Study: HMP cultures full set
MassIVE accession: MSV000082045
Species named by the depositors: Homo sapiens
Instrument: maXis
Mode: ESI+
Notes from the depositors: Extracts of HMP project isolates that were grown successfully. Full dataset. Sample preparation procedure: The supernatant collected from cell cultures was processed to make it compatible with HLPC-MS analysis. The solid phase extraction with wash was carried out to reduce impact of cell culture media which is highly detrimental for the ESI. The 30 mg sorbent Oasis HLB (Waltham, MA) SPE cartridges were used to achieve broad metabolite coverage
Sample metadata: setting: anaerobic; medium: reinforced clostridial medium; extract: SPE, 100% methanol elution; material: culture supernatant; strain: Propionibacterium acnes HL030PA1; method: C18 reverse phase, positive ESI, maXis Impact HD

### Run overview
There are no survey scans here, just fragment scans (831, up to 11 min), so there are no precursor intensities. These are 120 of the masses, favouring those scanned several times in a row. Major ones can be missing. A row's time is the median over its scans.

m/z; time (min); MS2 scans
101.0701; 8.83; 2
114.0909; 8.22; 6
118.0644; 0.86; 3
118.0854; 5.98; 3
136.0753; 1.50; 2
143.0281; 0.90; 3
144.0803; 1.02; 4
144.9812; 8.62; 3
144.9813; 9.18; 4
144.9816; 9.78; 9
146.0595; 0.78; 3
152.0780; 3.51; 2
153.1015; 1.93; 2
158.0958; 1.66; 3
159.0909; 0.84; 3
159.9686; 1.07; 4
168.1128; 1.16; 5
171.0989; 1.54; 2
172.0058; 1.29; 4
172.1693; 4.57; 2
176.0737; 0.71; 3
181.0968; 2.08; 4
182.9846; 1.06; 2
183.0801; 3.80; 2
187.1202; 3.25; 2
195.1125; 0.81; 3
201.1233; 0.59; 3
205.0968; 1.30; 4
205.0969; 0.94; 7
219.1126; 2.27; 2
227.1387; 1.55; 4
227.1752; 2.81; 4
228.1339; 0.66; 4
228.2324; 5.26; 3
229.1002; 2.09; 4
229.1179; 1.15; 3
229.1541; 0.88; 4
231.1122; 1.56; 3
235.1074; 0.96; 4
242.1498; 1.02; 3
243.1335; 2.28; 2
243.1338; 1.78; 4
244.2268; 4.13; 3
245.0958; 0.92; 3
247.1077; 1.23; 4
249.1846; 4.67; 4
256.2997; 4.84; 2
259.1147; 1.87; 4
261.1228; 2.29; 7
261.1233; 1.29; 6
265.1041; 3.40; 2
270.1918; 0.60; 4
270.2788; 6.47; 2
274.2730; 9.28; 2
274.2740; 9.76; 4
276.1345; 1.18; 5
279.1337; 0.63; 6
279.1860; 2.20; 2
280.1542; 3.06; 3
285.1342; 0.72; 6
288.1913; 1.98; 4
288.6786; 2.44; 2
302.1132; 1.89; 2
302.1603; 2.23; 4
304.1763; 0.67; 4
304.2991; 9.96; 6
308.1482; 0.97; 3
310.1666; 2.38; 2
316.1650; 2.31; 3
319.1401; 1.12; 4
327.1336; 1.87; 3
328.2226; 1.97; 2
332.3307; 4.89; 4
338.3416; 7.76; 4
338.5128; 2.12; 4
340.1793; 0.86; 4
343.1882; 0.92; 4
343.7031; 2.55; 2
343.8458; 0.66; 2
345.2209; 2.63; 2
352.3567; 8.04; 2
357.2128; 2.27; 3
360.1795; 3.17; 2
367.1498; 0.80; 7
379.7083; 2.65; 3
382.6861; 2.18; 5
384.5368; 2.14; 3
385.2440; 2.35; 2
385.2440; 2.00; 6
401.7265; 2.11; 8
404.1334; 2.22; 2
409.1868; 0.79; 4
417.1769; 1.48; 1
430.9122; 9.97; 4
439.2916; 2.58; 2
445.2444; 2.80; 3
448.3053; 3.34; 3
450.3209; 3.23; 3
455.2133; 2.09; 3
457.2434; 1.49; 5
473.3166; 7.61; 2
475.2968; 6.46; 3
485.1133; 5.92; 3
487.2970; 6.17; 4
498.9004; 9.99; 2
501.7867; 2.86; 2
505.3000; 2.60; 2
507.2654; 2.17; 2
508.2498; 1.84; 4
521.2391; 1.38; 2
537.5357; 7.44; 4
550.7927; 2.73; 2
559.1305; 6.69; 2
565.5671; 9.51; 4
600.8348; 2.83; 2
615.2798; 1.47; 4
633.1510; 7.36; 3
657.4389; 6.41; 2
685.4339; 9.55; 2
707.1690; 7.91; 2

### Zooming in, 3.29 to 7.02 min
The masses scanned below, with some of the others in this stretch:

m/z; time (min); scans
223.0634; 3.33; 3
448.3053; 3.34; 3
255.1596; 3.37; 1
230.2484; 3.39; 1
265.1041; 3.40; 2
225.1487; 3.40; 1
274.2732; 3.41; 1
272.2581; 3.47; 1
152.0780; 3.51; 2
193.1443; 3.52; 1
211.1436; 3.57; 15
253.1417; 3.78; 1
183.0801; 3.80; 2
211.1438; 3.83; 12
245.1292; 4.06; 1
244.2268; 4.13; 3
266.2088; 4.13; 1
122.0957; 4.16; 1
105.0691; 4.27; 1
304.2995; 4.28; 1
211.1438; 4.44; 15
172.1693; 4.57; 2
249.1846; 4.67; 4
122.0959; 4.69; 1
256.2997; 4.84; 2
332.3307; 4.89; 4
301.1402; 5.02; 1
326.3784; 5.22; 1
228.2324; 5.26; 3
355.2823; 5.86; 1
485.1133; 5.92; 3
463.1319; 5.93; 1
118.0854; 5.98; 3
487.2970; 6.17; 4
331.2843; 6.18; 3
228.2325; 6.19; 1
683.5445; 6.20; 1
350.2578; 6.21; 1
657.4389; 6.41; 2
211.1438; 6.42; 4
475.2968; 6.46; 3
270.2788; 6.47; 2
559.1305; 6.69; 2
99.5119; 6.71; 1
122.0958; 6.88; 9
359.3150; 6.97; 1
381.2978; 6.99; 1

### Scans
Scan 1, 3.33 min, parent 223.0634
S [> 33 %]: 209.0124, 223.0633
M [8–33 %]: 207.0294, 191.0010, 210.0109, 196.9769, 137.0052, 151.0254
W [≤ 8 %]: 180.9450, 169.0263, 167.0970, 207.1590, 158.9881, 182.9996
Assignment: Likely siloxane background ion. A better scan would help confirm this.

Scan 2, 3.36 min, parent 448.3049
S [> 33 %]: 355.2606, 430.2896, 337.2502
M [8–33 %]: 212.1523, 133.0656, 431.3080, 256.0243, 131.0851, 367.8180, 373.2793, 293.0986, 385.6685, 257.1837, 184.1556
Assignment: Composition C26H42NO5+; not identified further.

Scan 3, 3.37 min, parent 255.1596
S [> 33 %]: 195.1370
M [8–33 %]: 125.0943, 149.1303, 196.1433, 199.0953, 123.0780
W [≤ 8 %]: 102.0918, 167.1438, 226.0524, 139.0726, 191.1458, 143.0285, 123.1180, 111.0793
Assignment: Ion C14H23O4+, likely [M+H]+ of C14H22O4; structure open. A better scan would help confirm this.
Peaks: m/z 199.0953 C10H15O4+ loss of C4H8 | m/z 195.1370 C12H19O2+ loss of C2H4O2 | m/z 167.1438 C11H19O+ loss of C3H4O3 | m/z 111.0793 C7H11O+

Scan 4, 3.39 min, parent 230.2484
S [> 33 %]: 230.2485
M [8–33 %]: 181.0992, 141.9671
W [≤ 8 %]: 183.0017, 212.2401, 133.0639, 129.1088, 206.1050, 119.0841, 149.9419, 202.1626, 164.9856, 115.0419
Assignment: Ion formula probably C14H32NO+. A better scan would help confirm this.

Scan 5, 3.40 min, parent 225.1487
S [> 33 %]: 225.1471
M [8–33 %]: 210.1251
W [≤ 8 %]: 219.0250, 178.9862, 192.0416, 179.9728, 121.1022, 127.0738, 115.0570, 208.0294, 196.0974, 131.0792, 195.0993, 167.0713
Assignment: Ion formula probably C13H21O3+.

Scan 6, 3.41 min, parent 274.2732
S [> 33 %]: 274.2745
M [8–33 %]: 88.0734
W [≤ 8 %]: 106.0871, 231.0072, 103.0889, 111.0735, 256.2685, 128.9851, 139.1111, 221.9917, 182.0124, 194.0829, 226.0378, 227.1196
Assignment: Ion formula probably C16H36NO2+.

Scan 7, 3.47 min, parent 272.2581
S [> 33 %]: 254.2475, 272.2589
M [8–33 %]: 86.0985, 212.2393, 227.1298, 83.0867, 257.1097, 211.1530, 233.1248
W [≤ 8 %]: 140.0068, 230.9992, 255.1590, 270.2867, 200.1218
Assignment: Ion C16H34NO2+, likely [M+H]+ of C16H33NO2; structure open.
Peaks: m/z 272.2589 C16H34NO2+ precursor | m/z 254.2475 C16H32NO+ loss of H2O

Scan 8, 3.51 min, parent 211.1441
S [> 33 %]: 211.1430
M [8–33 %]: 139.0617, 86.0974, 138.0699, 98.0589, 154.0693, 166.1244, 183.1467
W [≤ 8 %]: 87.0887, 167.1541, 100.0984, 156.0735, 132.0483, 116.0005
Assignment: Tentatively Cyclo(proline-leucine), CC(C)CC1NC(=O)C2CCCN2C1=O or a related isomer (C11H18N2O2, [M+H]+).

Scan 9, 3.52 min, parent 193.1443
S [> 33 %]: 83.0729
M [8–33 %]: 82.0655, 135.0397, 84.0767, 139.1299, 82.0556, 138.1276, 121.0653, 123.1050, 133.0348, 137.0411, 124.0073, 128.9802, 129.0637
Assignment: Ion C10H17N4+, likely [M+H]+ of C10H16N4; structure open. A better scan would help confirm this.
Peaks: m/z 138.1276 C9H16N+ loss of CHN3 | m/z 82.0655 C5H8N+

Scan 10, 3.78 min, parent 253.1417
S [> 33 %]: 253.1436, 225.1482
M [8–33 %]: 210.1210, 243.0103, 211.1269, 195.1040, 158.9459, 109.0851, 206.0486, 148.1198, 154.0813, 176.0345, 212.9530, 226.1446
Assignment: Ion formula probably C14H21O4+. A better scan would help confirm this.

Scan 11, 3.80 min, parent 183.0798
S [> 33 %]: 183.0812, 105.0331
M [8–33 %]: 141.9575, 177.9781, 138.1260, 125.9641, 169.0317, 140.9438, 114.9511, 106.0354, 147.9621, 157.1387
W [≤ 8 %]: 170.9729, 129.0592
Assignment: Tentatively Benzophenone, O=C(c1ccccc1)c1ccccc1 or a related isomer (C13H10O, [M+H]+). Likely class: Benzene and substituted derivatives.
Candidates for C13H10O [M+H]+, with the chance of each: Benzophenone, O=C(c1ccccc1)c1ccccc1 0.43 | Atractylodin, CC=CC#CC#CC=Cc1ccco1 0.04 | not listed 0.53
Peaks: m/z 183.0812 C13H11O+ precursor | m/z 105.0331 C7H5O+ loss of C6H6

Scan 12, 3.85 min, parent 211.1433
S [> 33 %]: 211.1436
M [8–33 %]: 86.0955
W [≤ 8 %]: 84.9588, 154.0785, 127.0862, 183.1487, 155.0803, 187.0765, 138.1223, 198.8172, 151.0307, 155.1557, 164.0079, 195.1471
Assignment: Tentatively Cyclo(proline-leucine), CC(C)CC1NC(=O)C2CCCN2C1=O or a related isomer (C11H18N2O2, [M+H]+).

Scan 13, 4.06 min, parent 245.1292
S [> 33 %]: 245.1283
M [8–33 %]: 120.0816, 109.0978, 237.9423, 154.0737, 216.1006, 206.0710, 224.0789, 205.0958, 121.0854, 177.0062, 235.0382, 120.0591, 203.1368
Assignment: Composition C14H17N2O2+; not identified further. A better scan would help confirm this.

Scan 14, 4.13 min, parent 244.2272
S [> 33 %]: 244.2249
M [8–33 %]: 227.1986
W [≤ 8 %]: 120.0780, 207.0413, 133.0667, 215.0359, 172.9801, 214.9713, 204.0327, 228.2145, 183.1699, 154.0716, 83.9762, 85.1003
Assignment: Composition C14H30NO2+; not identified further.

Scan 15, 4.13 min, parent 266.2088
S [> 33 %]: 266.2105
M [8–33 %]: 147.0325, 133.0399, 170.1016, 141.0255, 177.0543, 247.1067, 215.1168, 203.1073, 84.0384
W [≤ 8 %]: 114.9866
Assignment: Composition C14H29NNaO2+; not identified further. Another ion of the same compound would help confirm this.

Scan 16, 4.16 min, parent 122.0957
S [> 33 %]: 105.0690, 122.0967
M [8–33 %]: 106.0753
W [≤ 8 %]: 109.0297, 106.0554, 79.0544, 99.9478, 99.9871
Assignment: Composition C8H12N+; not identified further. Likely class: Benzene and substituted derivatives. A better scan would help confirm this.
Peaks: m/z 122.0967 C8H12N+ precursor | m/z 105.0690 C8H9+ loss of NH3 | m/z 79.0544 C6H7+ loss of C2H5N

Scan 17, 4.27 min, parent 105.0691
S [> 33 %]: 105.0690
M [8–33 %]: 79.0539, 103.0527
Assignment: Composition C8H9+; not identified further.
Candidates for C8H10O [M+H-H2O]+, with the chance of each: 1-Phenylethanol, CC(O)c1ccccc1 0.25 | 1-ethenylcyclohexa-2,4-dien-1-ol, C=CC1(O)C=CC=CC1 0.04 | not listed 0.71
Peaks: m/z 105.0690 C8H9+ precursor | m/z 79.0539 C6H7+ loss of C2H2

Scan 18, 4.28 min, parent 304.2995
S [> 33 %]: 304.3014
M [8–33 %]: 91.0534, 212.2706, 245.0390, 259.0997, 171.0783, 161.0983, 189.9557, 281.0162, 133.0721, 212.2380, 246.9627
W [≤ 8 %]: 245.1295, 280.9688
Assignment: Composition C21H38N+; not identified further.

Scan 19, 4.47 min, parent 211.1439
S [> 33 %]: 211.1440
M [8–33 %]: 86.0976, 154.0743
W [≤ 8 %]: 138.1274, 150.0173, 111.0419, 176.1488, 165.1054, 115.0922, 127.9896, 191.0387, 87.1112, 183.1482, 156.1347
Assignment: Composition C11H19N2O2+; not identified further.

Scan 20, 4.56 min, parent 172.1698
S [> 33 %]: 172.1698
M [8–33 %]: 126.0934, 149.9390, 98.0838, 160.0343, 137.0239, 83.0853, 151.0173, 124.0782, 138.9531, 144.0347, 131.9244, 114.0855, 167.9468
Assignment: Ion formula probably C10H22NO+.

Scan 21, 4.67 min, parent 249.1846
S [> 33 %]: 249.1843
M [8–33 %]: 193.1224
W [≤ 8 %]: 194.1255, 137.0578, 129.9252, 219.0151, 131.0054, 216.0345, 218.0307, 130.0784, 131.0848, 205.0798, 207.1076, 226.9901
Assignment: Ion C16H25O2+, likely [M+H]+ of C16H24O2; structure open. A better scan would help confirm this.
Peaks: m/z 249.1843 C16H25O2+ precursor | m/z 193.1224 C12H17O2+ loss of C4H8 | m/z 131.0848 C10H11+

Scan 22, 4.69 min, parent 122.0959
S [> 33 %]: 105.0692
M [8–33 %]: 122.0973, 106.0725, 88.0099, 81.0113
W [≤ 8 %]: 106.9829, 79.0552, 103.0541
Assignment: Composition C8H12N+; not identified further. Likely class: Benzene and substituted derivatives.
Peaks: m/z 122.0973 C8H12N+ precursor | m/z 105.0692 C8H9+ loss of NH3 | m/z 79.0552 C6H7+ loss of C2H5N

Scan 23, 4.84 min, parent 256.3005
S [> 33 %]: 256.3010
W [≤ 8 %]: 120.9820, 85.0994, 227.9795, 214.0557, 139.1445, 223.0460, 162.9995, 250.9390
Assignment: Ion formula probably C17H38N+.

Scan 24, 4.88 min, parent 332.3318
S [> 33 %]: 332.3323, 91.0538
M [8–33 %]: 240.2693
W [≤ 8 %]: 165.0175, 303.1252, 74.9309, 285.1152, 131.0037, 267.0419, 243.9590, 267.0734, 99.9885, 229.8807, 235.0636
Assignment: Tentatively Benzyl-dimethyl-tetradecylammonium, CCCCCCCCCCCCCC[N+](C)(C)Cc1ccccc1 or a related isomer (C23H42N, [M]+). Likely class: Benzene and substituted derivatives.
Candidates, with the chance of each: Benzyl-dimethyl-tetradecylammonium, CCCCCCCCCCCCCC[N+](C)(C)Cc1ccccc1 as [M]+ 0.43 | Piptamine(antibiotic), CCCCCCCCCCCCCCCN(C)Cc1ccccc1 as [M+H]+ 0.06 | N-benzylhexadecan-1-amine, CCCCCCCCCCCCCCCCNCc1ccccc1 as [M+H]+ 0.05 | not listed 0.46
Peaks: m/z 332.3323 C23H42N+ precursor | m/z 240.2693 C16H34N+ loss of C7H8 | m/z 91.0538 C7H7+

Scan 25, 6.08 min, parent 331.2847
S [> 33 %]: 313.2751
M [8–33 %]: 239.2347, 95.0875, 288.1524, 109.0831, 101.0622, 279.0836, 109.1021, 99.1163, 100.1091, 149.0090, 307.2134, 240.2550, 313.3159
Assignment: A weak lead: MG 16:0, C19H38O4, [M+H]+. Some main peaks are unassigned, so the spectrum may be mixed.

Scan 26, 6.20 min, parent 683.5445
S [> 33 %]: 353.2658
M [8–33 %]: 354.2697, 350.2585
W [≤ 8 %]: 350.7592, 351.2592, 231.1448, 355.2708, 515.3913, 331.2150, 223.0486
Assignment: Elutes with scan 25, and together they fit one molecule, C19H38O4, as [M+H]+ there and [2M+Na]+ here. That would make the ion C38H76NaO8+.

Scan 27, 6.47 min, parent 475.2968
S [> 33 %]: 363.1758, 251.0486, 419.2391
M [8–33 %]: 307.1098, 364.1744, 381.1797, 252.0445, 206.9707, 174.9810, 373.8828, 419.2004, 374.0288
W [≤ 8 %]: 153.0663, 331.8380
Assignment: Ion formula probably C28H44O4P+. Some main peaks are unassigned, so the spectrum may be mixed.

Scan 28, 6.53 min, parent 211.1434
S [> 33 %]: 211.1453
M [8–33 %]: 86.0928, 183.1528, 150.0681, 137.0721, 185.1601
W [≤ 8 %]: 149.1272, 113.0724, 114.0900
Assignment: Ion C11H19N2O2+, likely [M+H]+ of C11H18N2O2; structure open.

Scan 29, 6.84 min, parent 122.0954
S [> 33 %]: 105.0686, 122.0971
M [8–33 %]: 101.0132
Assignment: Composition C8H12N+; not identified further. Likely class: Benzene and substituted derivatives. A better scan would help confirm this.
Peaks: m/z 122.0971 C8H12N+ precursor | m/z 105.0686 C8H9+ loss of NH3

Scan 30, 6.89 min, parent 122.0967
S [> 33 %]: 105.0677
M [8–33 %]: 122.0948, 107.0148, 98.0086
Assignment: Composition C8H12N+; not identified further.

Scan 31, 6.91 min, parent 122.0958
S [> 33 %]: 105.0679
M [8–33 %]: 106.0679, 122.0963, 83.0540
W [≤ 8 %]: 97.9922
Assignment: Ion formula probably C8H12N+. A better scan would help confirm this.

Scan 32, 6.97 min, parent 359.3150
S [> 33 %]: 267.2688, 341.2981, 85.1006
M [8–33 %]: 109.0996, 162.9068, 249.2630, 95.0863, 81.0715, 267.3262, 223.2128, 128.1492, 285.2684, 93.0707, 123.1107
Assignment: A weak lead: MG 18:0, C21H42O4, [M+H]+.

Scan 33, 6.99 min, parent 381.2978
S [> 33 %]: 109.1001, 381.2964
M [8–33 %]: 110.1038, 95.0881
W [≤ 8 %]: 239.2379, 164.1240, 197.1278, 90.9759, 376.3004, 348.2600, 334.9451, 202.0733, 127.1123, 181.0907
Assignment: Comes out with scan 32, and the two masses fit one molecule, C21H42O4, as [M+H]+ there and [M+Na]+ here. So this ion is probably C21H42NaO4+.
Peaks: m/z 381.2964 C21H42NaO4+ precursor | m/z 239.2379 C16H31O+ | m/z 109.1001 C8H13+

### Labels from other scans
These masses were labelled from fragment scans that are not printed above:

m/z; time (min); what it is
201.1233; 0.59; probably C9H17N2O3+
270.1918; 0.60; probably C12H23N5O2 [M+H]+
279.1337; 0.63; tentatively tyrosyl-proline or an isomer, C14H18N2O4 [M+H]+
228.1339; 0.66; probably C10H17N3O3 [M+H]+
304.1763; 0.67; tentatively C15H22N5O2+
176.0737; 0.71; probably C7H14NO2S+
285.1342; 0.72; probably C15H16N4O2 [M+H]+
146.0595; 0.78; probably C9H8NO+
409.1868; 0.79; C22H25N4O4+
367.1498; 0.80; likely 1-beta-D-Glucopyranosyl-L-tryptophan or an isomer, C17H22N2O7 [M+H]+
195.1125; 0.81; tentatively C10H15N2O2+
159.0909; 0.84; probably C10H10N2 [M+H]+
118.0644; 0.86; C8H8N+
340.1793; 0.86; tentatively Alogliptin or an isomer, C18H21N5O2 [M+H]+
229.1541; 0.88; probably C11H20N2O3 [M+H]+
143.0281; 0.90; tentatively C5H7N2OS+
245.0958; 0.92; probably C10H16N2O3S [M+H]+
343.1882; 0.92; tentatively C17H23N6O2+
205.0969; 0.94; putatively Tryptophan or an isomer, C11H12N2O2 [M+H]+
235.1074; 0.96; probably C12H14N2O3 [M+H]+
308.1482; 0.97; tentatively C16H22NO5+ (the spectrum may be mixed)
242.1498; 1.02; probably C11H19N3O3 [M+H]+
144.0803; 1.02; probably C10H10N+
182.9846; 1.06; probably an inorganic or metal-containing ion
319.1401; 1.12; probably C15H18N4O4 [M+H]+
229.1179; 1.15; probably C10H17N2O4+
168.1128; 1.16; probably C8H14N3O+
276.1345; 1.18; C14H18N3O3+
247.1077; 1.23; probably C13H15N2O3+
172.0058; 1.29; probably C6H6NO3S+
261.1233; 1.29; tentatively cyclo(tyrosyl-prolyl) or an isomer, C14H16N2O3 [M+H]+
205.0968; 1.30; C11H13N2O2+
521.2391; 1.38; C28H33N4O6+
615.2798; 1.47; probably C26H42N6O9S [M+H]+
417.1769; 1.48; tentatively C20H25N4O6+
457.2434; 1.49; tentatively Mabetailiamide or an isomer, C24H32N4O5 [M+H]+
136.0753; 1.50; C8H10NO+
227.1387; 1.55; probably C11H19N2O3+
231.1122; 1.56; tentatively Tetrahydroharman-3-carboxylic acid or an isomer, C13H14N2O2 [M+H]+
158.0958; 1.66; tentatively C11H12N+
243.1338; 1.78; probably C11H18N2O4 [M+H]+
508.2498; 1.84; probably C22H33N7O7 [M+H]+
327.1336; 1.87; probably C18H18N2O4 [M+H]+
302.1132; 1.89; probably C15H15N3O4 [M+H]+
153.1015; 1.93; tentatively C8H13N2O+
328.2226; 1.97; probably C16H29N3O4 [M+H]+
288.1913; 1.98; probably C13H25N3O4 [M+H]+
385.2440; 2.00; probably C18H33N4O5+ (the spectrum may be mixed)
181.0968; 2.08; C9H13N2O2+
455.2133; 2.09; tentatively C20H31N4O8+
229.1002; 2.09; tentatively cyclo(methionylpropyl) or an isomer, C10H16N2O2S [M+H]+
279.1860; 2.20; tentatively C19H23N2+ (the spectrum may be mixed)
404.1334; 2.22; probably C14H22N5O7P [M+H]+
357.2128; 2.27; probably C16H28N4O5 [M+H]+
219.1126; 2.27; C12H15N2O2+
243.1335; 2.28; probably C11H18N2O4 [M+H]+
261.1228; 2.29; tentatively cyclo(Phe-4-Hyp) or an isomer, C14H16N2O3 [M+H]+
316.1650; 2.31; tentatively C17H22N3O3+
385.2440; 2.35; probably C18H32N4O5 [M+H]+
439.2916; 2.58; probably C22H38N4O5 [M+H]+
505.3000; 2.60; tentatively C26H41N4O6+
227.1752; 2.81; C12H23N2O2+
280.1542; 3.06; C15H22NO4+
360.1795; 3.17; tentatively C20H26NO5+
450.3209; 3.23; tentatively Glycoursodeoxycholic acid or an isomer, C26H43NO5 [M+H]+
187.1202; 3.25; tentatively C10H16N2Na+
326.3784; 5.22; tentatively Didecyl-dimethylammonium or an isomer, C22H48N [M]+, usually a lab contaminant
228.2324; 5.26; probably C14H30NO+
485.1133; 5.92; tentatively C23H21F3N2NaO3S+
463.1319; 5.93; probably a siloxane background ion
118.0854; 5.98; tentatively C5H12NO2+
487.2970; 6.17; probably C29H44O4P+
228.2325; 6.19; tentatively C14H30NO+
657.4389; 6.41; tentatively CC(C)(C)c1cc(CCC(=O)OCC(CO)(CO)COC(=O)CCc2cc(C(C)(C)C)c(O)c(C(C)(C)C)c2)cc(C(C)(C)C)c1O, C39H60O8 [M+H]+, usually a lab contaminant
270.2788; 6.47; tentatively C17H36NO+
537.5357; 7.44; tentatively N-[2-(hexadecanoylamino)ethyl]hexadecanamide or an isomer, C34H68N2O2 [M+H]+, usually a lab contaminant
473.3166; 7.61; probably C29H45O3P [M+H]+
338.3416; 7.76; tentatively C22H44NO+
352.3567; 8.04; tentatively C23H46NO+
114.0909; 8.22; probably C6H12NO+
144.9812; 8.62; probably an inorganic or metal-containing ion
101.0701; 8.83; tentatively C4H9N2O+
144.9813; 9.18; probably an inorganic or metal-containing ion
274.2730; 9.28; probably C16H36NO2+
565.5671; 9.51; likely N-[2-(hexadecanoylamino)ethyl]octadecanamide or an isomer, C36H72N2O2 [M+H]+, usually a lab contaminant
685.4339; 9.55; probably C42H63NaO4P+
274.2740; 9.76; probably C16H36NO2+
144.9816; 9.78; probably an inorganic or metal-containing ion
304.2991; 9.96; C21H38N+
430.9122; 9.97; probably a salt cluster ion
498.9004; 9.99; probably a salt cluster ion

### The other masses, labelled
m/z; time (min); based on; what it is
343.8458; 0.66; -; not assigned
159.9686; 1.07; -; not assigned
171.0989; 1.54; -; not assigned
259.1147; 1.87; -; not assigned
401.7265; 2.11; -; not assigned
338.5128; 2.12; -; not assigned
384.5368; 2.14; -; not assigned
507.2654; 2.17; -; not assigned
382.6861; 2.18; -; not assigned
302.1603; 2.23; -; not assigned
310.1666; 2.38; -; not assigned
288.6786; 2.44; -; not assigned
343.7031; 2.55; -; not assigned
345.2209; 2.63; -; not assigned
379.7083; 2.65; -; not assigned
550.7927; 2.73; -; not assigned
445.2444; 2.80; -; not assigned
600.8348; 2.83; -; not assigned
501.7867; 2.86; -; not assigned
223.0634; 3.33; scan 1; probably a siloxane background ion
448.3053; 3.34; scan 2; probably C26H42NO5+
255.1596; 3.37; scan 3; probably C14H22O4 [M+H]+
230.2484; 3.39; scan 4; tentatively C14H32NO+
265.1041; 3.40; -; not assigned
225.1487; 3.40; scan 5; tentatively C13H21O3+
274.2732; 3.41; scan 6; tentatively C16H36NO2+
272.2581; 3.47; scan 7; probably C16H33NO2 [M+H]+
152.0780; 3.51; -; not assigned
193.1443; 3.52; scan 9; probably C10H16N4 [M+H]+
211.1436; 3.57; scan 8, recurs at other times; tentatively Cyclo(proline-leucine) or an isomer, C11H18N2O2 [M+H]+ (perhaps background, or a peak's tail)
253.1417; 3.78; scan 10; tentatively C14H21O4+
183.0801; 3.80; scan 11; tentatively Benzophenone or an isomer, C13H10O [M+H]+, usually a lab contaminant
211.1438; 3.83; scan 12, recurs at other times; tentatively Cyclo(proline-leucine) or an isomer, C11H18N2O2 [M+H]+ (perhaps background, or a peak's tail)
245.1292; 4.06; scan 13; probably C14H17N2O2+
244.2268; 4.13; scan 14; probably C14H30NO2+
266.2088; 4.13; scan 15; probably C14H29NNaO2+
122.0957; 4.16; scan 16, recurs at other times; probably C8H12N+ (perhaps background, or a peak's tail)
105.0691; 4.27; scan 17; C8H9+
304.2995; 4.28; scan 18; probably C21H38N+
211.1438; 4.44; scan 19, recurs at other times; probably C11H19N2O2+ (perhaps background, or a peak's tail)
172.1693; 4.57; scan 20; tentatively C10H22NO+
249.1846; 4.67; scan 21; probably C16H24O2 [M+H]+
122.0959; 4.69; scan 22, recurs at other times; C8H12N+ (perhaps background, or a peak's tail)
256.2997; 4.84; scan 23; tentatively C17H38N+
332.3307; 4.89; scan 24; tentatively Benzyl-dimethyl-tetradecylammonium or an isomer, C23H42N [M]+, usually a lab contaminant
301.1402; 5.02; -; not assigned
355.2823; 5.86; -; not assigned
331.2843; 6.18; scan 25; tentatively MG 16:0, C19H38O4 [M+H]+ (the spectrum may be mixed)
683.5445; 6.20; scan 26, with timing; probably [2M+Na]+ of the molecule that gives 331.2843 (tentatively MG 16:0)
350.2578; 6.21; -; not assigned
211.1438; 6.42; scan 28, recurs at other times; probably C11H18N2O2 [M+H]+ (perhaps background, or a peak's tail)
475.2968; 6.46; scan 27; tentatively C28H44O4P+ (the spectrum may be mixed)
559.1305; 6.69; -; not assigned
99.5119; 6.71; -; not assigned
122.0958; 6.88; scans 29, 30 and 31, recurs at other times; probably C8H12N+ (perhaps background, or a peak's tail)
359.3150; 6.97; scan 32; tentatively MG 18:0, C21H42O4 [M+H]+
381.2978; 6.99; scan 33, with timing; probably [M+Na]+ of the molecule that gives 359.3150 (tentatively MG 18:0)
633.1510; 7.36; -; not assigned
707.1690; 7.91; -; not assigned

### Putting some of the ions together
- At 6.18 min, 2 masses probably come from one molecule, tentatively MG 16:0 (C19H38O4): 331.2843 [M+H]+ and 683.5445 [2M+Na]+.
- At 6.97 min, 2 masses probably come from one molecule, tentatively MG 18:0 (C21H42O4): 359.3150 [M+H]+ and 381.2978 [M+Na]+.